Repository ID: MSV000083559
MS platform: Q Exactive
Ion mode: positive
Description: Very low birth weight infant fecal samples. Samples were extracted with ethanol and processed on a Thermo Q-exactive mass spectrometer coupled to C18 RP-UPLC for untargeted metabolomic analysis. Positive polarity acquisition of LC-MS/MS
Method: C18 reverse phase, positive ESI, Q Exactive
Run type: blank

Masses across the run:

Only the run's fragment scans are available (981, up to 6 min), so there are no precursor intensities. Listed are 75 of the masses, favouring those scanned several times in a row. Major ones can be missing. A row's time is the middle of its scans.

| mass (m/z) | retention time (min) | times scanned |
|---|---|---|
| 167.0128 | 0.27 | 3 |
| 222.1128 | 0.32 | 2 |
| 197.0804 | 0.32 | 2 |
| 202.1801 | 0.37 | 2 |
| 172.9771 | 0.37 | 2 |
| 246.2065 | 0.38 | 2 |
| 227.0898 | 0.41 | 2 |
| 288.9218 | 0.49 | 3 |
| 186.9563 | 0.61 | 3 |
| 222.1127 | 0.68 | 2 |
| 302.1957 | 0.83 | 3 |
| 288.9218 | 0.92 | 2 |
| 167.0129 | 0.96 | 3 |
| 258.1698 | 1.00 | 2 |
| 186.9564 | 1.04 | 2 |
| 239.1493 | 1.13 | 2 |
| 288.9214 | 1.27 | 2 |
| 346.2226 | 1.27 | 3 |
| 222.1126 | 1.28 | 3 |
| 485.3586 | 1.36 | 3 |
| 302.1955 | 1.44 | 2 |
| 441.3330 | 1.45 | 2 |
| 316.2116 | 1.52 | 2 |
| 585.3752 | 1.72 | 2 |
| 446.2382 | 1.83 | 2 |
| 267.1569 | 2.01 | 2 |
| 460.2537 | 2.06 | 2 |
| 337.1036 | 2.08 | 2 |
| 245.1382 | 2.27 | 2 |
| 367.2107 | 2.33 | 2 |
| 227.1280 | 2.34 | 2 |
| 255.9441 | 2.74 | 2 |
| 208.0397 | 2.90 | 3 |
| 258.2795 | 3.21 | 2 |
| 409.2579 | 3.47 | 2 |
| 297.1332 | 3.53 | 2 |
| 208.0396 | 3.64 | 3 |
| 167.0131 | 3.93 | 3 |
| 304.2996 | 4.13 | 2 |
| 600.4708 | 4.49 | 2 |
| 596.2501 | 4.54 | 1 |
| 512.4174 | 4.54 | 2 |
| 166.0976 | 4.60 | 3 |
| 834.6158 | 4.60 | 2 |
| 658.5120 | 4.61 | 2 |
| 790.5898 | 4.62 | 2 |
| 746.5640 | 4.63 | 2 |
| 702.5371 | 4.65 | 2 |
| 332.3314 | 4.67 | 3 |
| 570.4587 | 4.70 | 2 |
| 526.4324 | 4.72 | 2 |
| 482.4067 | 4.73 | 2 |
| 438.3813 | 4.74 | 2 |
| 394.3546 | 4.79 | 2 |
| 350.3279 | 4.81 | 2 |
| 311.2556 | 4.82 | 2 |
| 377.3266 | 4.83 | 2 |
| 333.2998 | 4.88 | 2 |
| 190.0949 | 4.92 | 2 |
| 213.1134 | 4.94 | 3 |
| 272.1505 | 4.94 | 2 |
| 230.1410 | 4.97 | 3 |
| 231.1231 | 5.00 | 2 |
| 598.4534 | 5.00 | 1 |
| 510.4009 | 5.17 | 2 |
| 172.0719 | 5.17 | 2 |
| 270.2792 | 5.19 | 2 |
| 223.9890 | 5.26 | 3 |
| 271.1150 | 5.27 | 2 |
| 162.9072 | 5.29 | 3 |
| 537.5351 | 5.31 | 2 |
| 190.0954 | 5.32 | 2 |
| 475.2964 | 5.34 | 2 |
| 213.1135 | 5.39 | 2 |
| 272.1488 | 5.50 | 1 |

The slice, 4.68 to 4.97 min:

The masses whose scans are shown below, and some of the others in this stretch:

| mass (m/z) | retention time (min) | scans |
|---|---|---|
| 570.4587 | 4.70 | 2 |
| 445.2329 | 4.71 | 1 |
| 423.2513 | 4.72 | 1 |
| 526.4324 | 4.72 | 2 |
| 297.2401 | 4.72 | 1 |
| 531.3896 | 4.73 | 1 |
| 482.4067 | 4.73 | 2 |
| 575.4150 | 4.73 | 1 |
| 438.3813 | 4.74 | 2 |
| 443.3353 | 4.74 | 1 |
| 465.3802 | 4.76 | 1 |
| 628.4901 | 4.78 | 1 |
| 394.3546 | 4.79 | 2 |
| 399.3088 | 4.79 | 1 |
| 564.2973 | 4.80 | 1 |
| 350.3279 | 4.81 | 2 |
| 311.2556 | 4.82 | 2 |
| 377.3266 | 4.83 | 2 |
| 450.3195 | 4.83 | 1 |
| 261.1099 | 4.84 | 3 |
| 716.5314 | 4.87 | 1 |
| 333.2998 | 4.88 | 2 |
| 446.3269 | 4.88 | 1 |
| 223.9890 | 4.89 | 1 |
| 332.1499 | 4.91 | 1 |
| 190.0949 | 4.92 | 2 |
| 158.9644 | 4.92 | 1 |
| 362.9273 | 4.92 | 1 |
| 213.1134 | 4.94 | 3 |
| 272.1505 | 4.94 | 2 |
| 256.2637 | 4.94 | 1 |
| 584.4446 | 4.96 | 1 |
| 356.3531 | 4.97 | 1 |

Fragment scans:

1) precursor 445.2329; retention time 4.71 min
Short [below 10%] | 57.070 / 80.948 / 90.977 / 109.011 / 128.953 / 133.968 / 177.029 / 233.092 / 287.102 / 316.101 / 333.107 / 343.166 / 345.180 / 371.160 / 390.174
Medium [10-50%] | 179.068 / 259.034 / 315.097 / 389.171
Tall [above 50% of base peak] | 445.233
Tentatively dibutyl 2-dibutoxyphosphorylbutanedioate, CCCCOC(=O)CC(C(=O)OCCCC)P(=O)(OCCCC)OCCCC (C20H39O7P, [M+Na]+). Estimated probability 0.53. Likely class: Organic phosphonic acids and derivatives.
Peaks:
- 445.233 precursor
- 389.171 C16H31NaO7P+ (C4H8 lost)
- 371.160 C16H29NaO6P+ (C4H10O lost)
- 333.107 C12H23NaO7P+
- 315.097 C12H21NaO6P+
- 287.102 C11H21NaO5P+
- 259.034 C8H13NaO6P+
- 179.068 C8H12NaO3+
- 177.029 C4H11NaO4P+
- 57.070 C4H9+
Chance of each structure for C20H39O7P [M+Na]+:
- dibutyl 2-dibutoxyphosphorylbutanedioate, CCCCOC(=O)CC(C(=O)OCCCC)P(=O)(OCCCC)OCCCC 0.53
- CC(C)COC(=O)CC(C(=O)OCC(C)C)P(=O)(OCC(C)C)OCC(C)C (in silico) 0.06
- none of these 0.41

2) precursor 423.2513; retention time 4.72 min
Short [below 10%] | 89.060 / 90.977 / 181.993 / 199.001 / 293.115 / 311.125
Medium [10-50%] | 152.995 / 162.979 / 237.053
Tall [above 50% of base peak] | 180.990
Elutes with scan 1, and the two masses fit one molecule, C20H39O7P, as [M+Na]+ there and [M+H]+ here. [M+H]+ of C20H39O7P, probably dibutyl 2-dibutoxyphosphorylbutanedioate, CCCCOC(=O)CC(C(=O)OCCCC)P(=O)(OCCCC)OCCCC. Estimated probability 0.74.
Peaks:
- 237.053 C8H14O6P+
- 199.001 C4H8O7P+
- 180.990 C4H6O6P+
- 162.979 C4H4O5P+
- 152.995 C3H6O5P+
- 89.060 C4H9O2+
Chance of each structure for C20H39O7P [M+H]+:
- dibutyl 2-dibutoxyphosphorylbutanedioate, CCCCOC(=O)CC(C(=O)OCCCC)P(=O)(OCCCC)OCCCC 0.74
- none of these 0.26

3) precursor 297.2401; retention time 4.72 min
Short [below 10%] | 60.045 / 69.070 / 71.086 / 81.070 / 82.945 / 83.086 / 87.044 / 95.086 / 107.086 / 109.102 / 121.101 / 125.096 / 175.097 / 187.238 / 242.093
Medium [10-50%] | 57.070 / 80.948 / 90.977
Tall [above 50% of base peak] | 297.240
Reads as inorganic or metal-containing ion. A better scan would help confirm this. Estimated probability 0.72.

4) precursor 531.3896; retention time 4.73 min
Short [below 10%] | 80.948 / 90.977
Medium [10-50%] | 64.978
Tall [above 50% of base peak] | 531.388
Best ion formula, uncertain: C27H56NaO8+. This ion alone may not settle the call.

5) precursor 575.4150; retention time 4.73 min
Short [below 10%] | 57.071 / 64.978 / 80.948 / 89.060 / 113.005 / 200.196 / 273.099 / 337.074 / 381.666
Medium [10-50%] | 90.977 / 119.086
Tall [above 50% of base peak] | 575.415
Best ion formula, uncertain: C29H60NaO9+. This ion alone may not settle the call.

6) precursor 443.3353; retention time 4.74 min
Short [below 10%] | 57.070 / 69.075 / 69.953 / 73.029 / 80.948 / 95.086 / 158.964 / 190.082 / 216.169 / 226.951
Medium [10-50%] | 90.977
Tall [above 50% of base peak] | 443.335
Best ion formula, uncertain: C23H48NaO6+. This ion alone may not settle the call.

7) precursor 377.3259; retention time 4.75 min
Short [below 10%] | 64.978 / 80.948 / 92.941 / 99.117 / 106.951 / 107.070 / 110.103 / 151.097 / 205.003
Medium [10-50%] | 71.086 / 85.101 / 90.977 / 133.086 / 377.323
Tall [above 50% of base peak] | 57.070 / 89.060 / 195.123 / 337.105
Tentatively 2-[2-[2-(2-tridecoxyethoxy)ethoxy]ethoxy]ethanol, CCCCCCCCCCCCCOCCOCCOCCOCCO or a related isomer (C21H44O5, [M+H]+). Estimated probability 0.52.
Peaks:
- 377.323 precursor
- 195.123 C8H19O5+
- 151.097 C6H15O4+
- 107.070 C4H11O3+
- 85.101 C6H13+
- 71.086 C5H11+
- 57.070 C4H9+

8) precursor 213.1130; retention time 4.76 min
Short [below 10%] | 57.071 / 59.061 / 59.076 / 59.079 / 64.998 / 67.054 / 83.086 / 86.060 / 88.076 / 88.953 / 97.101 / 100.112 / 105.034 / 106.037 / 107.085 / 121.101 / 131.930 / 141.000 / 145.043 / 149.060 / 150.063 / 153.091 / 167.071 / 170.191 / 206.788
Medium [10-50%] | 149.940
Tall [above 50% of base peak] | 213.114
Reads as inorganic or metal-containing ion. A better scan would help confirm this. Estimated probability 0.75.

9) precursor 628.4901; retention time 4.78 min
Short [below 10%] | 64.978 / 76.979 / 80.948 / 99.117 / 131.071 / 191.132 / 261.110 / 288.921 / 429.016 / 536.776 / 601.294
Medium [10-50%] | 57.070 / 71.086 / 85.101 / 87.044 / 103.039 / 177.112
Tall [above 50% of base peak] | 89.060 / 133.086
By mass alone: 103.039 C4H7O3+, 99.117 C7H15+, 89.060 C4H9O2+, 87.044 C4H7O2+, 85.101 C6H13+, 71.086 C5H11+, 57.070 C4H9+. Possible markers: 89.060 (polyethylene glycol unit).

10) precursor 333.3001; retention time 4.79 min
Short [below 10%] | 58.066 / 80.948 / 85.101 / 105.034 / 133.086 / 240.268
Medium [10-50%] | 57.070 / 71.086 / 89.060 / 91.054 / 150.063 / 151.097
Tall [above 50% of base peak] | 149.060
Ion C19H41O4+, likely [M+H]+ of C19H40O4; structure open.

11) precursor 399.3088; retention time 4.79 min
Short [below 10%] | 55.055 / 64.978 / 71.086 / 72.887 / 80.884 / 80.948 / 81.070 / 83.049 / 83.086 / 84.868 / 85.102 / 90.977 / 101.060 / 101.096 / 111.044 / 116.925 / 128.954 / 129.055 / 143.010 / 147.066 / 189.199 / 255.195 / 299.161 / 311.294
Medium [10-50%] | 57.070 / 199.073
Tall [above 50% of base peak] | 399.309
Comes out with scan 7, and together they fit one molecule, C21H44O5, as [M+H]+ there and [M+Na]+ here. So this ion is probably C21H44NaO5+.
Peaks:
- 399.309 precursor
- 311.294 C20H39O2+
- 147.066 C6H11O4+
- 129.055 C6H9O3+
- 111.044 C6H7O2+
- 101.096 C6H13O+
- 101.060 C5H9O2+
- 85.102 C6H13+
- 83.086 C6H11+
- 83.049 C5H7O+
- 81.070 C6H9+
- 71.086 C5H11+
- 57.070 C4H9+
- 55.055 C4H7+

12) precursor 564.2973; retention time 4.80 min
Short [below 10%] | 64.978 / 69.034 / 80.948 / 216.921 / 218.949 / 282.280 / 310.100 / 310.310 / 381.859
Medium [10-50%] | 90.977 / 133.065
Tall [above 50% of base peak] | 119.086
Best ion formula, uncertain: C34H38N5O3+. Estimated probability 0.51.
Peaks:
- 133.065 C9H9O+
- 119.086 C9H11+
- 69.034 C4H5O+

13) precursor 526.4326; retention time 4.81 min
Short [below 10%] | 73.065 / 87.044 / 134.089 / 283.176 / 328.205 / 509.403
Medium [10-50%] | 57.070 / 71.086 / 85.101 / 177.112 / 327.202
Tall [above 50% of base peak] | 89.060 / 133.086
Tentatively CCCCCCCCCCCCCOCCOCCOCCOCCOCCOCCOCCO or a related isomer (C27H56O8, [M+NH4]+). Estimated probability 0.69.
Peaks:
- 327.202 C14H31O8+
- 85.101 C6H13+
- 71.086 C5H11+
- 57.070 C4H9+

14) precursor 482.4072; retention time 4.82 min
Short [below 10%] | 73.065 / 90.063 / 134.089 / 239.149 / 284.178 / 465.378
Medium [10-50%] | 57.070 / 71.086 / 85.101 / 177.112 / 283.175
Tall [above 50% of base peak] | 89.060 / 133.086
Ion C25H56NO7+, likely [M+NH4]+ of C25H52O7; structure open. Estimated probability 0.89.
Peaks:
- 465.378 C25H53O7+ (NH3 lost)
- 283.175 C12H27O7+
- 85.101 C6H13+
- 71.086 C5H11+
- 57.070 C4H9+
Chance of each structure for C25H52O7 [M+NH4]+:
- CCCCCCCCCCCCCOCCOCCOCCOCCOCCOCCO 0.28
- CCCCCCCCCCCC(C)OCCOCCOCCOCCOCCOCCO (in silico) 0.06
- none of these 0.66

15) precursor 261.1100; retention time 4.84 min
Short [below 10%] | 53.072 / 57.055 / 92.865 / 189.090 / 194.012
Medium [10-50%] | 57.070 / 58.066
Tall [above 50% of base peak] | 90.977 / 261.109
The ion is C13H18NaO4+. This ion alone may not settle the call.

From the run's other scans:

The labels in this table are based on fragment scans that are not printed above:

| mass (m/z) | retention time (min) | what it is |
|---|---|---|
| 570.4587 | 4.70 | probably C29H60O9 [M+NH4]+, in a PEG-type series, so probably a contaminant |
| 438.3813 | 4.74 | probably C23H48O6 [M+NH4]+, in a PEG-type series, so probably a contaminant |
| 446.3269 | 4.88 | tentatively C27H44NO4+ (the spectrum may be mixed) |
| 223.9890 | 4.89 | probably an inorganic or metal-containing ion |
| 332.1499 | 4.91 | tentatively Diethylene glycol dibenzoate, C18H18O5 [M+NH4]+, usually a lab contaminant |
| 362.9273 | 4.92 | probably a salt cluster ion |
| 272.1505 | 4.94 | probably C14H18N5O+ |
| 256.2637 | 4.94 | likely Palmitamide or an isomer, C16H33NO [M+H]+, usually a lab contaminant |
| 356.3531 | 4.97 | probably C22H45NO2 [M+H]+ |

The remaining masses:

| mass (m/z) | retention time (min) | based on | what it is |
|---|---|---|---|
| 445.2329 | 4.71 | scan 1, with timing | probably [M+Na]+ of the molecule that gives 423.2513 (likely dibutyl 2-dibutoxyphosphorylbutanedioate), usually a lab contaminant |
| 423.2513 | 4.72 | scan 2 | likely dibutyl 2-dibutoxyphosphorylbutanedioate, C20H39O7P [M+H]+, usually a lab contaminant |
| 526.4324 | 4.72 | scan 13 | tentatively CCCCCCCCCCCCCOCCOCCOCCOCCOCCOCCOCCO or an isomer, C27H56O8 [M+NH4]+, usually a lab contaminant |
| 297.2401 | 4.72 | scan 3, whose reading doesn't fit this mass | unknown |
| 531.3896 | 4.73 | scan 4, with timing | probably [M+Na]+ of the molecule that gives 526.4324 (tentatively CCCCCCCCCCCCCOCCOCCOCCOCCOCCOCCOCCO or an isomer), usually a lab contaminant |
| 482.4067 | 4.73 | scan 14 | probably C25H52O7 [M+NH4]+, in a PEG-type series, so probably a contaminant |
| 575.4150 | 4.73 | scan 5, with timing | probably [M+Na]+ of the molecule that gives 570.4587 (C29H60O9), in a PEG-type series, so probably a contaminant |
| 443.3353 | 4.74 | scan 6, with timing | probably [M+Na]+ of the molecule that gives 438.3813 (C23H48O6), in a PEG-type series, so probably a contaminant |
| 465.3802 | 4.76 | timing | probably [M+H]+ of the molecule that gives 482.4067 (C25H52O7), in a PEG-type series, so probably a contaminant |
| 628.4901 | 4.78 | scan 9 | unknown |
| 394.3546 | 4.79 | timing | probably [M+NH4]+ of the molecule that gives 377.3266 (C21H44O5), usually a lab contaminant |
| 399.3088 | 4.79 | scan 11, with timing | probably [M+Na]+ of the molecule that gives 377.3266 (C21H44O5), usually a lab contaminant |
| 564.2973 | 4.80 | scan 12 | tentatively C34H38N5O3+ |
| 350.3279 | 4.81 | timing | probably [M+NH4]+ of the molecule that gives 333.2998 (C19H40O4) |
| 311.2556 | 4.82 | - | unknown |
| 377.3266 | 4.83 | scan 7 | tentatively 2-[2-[2-(2-tridecoxyethoxy)ethoxy]ethoxy]ethanol or an isomer, C21H44O5 [M+H]+, usually a lab contaminant |
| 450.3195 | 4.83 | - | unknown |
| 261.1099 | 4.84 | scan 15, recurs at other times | probably C13H18NaO4+ (perhaps background, or a peak's tail) |
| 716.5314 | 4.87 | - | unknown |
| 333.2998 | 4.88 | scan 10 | probably C19H40O4 [M+H]+ |
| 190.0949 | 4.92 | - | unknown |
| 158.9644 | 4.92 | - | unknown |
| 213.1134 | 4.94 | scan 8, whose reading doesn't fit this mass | unknown |
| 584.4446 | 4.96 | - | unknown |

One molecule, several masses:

- At 4.70 min, 2 masses probably come from one molecule, C29H60O9, in a PEG-type series, so probably a contaminant: 570.4587 [M+NH4]+ and 575.4150 [M+Na]+.
- At 4.72 min, 2 masses probably come from one molecule, likely dibutyl 2-dibutoxyphosphorylbutanedioate (C20H39O7P), usually a lab contaminant: 423.2513 [M+H]+ and 445.2329 [M+Na]+.
- At 4.72 min, 2 masses probably come from one molecule, tentatively CCCCCCCCCCCCCOCCOCCOCCOCCOCCOCCOCCO or an isomer (C27H56O8), usually a lab contaminant: 526.4324 [M+NH4]+ and 531.3896 [M+Na]+.
- At 4.73 min, 2 masses probably come from one molecule, C25H52O7, in a PEG-type series, so probably a contaminant: 482.4067 [M+NH4]+ and 465.3802 [M+H]+.
- At 4.74 min, 2 masses probably come from one molecule, C23H48O6, in a PEG-type series, so probably a contaminant: 438.3813 [M+NH4]+ and 443.3353 [M+Na]+.
- At 4.83 min, 3 masses probably come from one molecule, tentatively 2-[2-[2-(2-tridecoxyethoxy)ethoxy]ethoxy]ethanol or an isomer (C21H44O5), usually a lab contaminant: 377.3266 [M+H]+, 399.3088 [M+Na]+ and 394.3546 [M+NH4]+.
- At 4.88 min, 2 masses probably come from one molecule, C19H40O4: 333.2998 [M+H]+ and 350.3279 [M+NH4]+.